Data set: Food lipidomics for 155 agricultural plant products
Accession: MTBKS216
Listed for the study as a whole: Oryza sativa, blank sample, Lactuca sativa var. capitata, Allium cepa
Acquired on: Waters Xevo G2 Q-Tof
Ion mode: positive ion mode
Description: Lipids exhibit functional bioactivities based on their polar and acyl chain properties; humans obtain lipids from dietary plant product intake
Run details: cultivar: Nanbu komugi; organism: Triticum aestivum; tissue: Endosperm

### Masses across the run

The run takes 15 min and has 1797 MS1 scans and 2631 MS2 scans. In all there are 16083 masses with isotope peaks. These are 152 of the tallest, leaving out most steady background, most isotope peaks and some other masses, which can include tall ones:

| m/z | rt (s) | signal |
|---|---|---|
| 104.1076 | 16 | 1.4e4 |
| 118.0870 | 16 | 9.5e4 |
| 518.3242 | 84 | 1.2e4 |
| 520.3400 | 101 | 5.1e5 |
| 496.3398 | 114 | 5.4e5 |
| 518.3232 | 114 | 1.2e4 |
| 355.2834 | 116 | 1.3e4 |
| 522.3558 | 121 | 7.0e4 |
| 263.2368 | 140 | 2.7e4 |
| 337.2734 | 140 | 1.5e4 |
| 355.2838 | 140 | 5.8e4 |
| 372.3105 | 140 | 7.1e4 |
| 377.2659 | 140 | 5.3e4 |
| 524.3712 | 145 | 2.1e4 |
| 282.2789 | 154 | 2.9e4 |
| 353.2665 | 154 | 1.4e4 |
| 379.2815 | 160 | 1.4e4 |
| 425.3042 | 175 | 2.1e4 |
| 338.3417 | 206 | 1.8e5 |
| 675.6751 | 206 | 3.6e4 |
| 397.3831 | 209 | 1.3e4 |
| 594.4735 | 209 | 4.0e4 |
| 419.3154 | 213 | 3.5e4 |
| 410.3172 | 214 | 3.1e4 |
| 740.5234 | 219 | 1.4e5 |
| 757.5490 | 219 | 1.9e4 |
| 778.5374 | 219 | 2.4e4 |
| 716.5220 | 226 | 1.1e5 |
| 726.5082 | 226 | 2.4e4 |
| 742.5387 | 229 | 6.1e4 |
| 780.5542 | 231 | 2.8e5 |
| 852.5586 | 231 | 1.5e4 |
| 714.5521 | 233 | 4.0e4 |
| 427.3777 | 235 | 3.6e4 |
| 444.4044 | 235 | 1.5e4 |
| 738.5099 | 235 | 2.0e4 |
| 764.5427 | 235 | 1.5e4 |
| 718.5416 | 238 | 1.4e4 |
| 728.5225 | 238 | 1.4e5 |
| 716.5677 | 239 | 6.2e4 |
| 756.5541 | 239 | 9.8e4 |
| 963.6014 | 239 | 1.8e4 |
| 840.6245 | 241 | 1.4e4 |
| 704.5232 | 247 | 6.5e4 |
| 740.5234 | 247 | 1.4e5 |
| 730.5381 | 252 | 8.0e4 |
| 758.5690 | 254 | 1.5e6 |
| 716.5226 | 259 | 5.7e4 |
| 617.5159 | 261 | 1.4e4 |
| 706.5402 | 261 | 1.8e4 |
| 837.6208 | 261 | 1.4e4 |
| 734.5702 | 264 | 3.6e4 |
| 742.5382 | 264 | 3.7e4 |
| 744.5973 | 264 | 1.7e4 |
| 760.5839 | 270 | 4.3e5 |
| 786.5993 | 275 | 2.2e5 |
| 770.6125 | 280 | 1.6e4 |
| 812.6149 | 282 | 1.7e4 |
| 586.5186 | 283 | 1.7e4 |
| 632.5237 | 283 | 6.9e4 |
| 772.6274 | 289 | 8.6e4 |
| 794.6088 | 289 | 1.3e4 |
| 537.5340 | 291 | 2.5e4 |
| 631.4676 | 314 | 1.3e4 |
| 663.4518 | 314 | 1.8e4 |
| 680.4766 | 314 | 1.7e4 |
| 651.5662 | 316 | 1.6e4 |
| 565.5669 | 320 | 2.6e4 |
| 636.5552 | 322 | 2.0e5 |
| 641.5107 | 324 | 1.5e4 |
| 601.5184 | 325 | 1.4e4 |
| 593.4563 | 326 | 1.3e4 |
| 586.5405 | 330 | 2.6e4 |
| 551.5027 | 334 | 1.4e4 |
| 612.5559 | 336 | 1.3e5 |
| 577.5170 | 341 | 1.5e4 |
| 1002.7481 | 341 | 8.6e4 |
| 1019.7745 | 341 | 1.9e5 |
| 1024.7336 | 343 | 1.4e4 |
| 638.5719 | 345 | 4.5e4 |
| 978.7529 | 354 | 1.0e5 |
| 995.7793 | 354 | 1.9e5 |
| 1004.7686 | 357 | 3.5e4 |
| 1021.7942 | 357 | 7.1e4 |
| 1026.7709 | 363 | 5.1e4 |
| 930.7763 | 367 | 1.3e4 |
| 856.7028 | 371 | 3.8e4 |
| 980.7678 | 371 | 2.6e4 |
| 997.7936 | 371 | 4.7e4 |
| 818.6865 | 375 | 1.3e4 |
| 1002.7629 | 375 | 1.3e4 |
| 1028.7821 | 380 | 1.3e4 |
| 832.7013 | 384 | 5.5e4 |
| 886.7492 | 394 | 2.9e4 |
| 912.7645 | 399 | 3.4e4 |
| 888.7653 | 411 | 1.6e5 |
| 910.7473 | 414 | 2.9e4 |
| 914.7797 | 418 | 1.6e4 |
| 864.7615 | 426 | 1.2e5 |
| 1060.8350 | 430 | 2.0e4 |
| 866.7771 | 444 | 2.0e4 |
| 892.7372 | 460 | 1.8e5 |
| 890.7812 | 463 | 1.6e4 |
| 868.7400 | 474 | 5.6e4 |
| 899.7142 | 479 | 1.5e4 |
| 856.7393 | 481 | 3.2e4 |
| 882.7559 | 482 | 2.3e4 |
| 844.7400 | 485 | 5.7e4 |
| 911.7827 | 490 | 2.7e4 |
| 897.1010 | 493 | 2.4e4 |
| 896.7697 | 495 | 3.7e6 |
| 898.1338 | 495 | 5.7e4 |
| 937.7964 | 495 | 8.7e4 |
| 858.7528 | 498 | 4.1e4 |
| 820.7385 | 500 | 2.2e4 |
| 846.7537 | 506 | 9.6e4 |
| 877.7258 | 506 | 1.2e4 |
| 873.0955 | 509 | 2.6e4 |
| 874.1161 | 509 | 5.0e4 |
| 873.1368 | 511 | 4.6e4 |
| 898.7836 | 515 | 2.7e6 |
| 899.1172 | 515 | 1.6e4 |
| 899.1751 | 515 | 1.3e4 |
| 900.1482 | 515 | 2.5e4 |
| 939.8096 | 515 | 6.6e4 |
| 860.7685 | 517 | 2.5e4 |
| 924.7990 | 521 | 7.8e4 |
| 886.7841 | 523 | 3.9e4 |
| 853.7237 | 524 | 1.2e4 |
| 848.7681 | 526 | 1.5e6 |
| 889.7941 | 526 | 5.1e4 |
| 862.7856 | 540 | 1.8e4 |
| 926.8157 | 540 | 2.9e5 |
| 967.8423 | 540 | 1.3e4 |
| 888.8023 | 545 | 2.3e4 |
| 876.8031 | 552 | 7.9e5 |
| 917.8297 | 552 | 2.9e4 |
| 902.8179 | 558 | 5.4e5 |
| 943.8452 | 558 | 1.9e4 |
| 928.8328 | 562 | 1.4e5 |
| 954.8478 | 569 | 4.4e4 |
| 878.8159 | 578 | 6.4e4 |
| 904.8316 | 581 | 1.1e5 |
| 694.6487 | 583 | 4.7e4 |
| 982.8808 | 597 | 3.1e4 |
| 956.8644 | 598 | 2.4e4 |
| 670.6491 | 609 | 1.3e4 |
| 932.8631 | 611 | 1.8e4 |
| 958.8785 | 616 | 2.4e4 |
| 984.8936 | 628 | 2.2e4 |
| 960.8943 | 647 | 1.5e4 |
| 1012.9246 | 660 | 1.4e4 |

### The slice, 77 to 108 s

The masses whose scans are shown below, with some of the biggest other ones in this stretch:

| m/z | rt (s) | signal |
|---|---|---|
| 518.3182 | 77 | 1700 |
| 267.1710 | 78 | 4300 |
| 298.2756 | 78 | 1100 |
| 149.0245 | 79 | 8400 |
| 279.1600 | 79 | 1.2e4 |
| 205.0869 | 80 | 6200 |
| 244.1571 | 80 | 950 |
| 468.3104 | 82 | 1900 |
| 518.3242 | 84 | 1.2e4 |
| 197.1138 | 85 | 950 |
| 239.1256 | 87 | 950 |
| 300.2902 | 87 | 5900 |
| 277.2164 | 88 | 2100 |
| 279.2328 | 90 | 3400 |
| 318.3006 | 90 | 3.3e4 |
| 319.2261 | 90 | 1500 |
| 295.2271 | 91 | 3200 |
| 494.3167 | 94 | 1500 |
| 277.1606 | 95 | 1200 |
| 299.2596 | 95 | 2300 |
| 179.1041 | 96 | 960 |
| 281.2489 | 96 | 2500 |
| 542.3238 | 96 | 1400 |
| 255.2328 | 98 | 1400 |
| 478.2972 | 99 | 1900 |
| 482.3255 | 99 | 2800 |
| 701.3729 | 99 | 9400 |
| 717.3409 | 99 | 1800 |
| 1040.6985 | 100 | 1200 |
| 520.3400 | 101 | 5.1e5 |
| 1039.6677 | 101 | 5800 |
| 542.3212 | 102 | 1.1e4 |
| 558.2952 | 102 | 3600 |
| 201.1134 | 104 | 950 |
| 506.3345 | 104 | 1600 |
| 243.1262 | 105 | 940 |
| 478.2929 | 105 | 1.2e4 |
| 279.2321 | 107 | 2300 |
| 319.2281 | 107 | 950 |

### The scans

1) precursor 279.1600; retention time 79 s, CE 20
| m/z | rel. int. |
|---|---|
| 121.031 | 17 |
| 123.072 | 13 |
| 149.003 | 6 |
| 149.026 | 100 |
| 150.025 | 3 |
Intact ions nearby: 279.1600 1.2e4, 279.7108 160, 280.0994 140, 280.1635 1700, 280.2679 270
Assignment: Likely formula C16H22O4 ([M+H]+, ion C16H23O4+). Some main peaks are unassigned, so the spectrum may be mixed.

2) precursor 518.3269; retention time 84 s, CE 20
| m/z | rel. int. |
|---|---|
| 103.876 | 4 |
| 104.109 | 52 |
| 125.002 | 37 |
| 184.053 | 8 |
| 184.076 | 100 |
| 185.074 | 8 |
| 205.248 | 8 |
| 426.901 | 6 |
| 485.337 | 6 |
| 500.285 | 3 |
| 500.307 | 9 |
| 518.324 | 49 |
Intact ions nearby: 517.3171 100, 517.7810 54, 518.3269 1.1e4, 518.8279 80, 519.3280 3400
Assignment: A weak lead: LPC 18:3, C26H48NO7P, [M+H]+. This scan alone may not settle the call.

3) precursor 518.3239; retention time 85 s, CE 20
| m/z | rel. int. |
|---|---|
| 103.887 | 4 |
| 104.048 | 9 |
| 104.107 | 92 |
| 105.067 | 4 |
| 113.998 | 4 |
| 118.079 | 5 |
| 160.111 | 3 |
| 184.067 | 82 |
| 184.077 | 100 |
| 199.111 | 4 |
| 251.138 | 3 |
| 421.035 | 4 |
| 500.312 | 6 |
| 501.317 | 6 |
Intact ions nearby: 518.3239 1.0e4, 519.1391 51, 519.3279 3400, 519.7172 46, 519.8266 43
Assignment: Likely the lipid LPC 18:3 (C26H48NO7P, [M+H]+).

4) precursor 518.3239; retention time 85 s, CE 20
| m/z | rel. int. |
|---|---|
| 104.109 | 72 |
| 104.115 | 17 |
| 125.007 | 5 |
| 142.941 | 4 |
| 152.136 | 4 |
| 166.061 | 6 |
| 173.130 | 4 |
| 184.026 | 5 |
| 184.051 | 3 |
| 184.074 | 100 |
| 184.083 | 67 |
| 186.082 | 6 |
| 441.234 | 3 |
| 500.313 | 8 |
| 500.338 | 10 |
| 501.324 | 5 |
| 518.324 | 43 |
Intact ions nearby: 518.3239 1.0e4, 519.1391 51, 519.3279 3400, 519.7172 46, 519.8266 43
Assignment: Likely the lipid LPC 18:3 (C26H48NO7P, [M+H]+).

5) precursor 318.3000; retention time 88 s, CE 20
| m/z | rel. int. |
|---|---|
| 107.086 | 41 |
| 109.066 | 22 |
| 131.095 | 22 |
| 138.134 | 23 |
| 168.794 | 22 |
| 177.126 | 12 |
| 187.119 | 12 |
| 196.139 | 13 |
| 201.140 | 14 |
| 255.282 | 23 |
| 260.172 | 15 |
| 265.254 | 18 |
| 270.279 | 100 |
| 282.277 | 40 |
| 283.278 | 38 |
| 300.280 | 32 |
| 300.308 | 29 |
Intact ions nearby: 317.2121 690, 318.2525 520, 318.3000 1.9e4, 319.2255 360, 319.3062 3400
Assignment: The ion is C18H40NO3+.

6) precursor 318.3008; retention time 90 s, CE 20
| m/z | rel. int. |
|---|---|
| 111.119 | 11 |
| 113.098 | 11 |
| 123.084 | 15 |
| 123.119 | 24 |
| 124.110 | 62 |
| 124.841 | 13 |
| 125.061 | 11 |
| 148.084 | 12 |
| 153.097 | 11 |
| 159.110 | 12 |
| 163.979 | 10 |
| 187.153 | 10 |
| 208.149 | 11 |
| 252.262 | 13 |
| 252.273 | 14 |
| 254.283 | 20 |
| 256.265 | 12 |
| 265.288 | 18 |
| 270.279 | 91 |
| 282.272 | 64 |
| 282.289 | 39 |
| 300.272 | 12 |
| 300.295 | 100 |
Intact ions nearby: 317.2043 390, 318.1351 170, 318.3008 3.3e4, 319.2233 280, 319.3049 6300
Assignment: The ion is C18H40NO3+. Some main peaks are unassigned, so the spectrum may be mixed.

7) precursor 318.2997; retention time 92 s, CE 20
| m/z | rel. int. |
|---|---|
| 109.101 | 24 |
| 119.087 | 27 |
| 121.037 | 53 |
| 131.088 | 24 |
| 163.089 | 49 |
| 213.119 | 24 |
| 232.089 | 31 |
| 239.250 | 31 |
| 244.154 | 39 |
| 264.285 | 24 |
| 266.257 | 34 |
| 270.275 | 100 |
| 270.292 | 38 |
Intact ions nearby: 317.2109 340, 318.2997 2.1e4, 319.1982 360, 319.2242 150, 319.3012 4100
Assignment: The ion is C18H40NO3+. This scan alone may not settle the call. Some main peaks are unassigned, so the spectrum may be mixed.

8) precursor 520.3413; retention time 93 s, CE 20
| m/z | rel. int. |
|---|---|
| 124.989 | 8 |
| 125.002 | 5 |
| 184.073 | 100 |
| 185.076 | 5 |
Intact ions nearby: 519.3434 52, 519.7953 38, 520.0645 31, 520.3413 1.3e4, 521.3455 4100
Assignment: Likely the lipid LPC 18:2 (C26H50NO7P, [M+H]+).

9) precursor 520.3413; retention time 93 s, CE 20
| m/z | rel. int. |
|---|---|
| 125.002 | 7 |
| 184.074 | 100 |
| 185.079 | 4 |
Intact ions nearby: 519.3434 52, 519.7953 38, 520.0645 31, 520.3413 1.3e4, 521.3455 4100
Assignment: Likely the lipid LPC 18:2 (C26H50NO7P, [M+H]+).

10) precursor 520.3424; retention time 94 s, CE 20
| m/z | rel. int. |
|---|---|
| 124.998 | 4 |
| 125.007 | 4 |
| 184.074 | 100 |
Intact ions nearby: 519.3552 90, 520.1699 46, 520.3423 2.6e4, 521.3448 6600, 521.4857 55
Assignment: Likely the lipid LPC 18:2 (C26H50NO7P, [M+H]+).

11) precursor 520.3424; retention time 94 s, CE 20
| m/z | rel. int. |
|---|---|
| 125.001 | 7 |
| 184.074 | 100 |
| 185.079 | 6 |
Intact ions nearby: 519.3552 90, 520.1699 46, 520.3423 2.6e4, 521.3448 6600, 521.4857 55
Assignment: Likely the lipid LPC 18:2 (C26H50NO7P, [M+H]+).

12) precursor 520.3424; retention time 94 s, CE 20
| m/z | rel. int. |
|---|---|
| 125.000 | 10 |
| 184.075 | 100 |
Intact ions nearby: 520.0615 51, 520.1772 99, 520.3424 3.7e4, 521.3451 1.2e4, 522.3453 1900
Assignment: Likely the lipid LPC 18:2 (C26H50NO7P, [M+H]+).

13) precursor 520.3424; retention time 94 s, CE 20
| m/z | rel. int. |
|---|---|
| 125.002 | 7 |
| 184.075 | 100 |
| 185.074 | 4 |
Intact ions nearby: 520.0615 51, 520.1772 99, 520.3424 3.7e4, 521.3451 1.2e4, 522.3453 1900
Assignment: Likely the lipid LPC 18:2 (C26H50NO7P, [M+H]+).

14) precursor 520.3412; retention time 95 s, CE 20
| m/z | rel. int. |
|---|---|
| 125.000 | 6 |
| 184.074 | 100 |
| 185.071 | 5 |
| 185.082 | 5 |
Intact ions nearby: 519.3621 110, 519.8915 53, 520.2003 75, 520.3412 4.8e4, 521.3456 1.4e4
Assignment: Likely the lipid LPC 18:2 (C26H50NO7P, [M+H]+).

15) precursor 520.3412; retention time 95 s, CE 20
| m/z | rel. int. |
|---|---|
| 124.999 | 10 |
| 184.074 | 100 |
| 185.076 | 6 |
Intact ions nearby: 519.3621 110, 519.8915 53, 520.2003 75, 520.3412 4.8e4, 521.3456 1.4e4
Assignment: Likely the lipid LPC 18:2 (C26H50NO7P, [M+H]+).

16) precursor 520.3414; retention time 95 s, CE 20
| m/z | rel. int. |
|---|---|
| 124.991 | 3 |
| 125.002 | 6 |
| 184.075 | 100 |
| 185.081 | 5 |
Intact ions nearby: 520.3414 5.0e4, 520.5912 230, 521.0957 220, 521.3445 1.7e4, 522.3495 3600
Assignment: Likely the lipid LPC 18:2 (C26H50NO7P, [M+H]+).

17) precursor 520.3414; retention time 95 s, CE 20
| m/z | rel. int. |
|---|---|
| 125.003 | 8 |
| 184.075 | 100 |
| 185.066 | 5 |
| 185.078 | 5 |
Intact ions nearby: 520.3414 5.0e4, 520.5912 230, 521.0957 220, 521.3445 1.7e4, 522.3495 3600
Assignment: Likely the lipid LPC 18:2 (C26H50NO7P, [M+H]+).

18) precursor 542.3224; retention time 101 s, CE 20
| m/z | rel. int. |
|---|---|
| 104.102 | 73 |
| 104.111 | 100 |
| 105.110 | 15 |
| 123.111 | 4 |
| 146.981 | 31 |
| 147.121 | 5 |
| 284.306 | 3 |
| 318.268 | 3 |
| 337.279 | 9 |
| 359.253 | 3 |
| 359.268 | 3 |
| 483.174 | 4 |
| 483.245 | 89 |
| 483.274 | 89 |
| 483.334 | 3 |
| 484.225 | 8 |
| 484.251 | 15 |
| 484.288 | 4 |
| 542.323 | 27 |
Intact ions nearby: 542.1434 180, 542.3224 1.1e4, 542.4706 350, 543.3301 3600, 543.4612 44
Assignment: Comes out with scan 8, and the two masses fit one molecule, C26H50NO7P, as [M+H]+ there and [M+Na]+ here. That would make the ion C26H50NNaO7P+.

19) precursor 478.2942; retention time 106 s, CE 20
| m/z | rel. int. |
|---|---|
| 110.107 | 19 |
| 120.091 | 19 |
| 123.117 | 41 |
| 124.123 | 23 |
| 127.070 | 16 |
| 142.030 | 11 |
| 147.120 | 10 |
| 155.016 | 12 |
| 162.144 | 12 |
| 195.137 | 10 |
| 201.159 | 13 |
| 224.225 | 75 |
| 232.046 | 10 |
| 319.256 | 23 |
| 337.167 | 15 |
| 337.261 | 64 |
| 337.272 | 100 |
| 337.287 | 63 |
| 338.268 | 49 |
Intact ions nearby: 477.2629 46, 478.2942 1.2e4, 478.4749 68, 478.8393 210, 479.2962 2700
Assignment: [M+H]+ of LPE 18:2, C23H44NO7P (rule-based lipid annotation). Double-bond position and branching are not determined.

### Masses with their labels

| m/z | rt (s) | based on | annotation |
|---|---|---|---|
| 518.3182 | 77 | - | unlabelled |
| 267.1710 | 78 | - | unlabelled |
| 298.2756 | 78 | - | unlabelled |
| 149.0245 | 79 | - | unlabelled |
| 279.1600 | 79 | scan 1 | probably C16H22O4 [M+H]+ (the spectrum may be mixed) |
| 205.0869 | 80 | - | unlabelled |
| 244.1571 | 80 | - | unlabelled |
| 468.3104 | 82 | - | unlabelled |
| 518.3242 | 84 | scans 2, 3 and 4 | likely LPC 18:3, C26H48NO7P [M+H]+ |
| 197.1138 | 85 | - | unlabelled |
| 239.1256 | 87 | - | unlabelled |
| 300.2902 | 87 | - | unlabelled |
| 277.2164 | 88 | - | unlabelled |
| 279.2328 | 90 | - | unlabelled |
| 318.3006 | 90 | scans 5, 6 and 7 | probably C18H40NO3+ |
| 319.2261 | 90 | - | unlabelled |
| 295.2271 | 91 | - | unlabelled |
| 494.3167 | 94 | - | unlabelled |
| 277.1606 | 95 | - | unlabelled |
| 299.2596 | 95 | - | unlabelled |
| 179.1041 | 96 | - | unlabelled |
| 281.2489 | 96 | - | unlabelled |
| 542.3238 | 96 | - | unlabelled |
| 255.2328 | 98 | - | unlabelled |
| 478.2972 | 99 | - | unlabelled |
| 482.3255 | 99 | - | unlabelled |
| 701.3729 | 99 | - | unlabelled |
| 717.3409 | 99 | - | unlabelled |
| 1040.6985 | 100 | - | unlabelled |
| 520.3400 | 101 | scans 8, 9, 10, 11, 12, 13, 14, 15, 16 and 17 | likely LPC 18:2, C26H50NO7P [M+H]+ |
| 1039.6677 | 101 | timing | probably [2M+H]+ of the molecule that gives 520.3400 (likely LPC 18:2) |
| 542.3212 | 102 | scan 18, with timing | probably [M+Na]+ of the molecule that gives 520.3400 (likely LPC 18:2) |
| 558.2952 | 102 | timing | probably [M+K]+ of the molecule that gives 520.3400 (likely LPC 18:2) |
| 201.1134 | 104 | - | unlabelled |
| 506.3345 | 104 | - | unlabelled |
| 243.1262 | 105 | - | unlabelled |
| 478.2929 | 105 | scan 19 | LPE 18:2, C23H44NO7P [M+H]+ |
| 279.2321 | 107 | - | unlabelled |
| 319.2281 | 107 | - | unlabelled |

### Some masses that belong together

- At 101 s, 4 masses probably come from one molecule, likely LPC 18:2 (C26H50NO7P): 520.3400 [M+H]+, 542.3212 [M+Na]+, 558.2952 [M+K]+ and 1039.6677 [2M+H]+.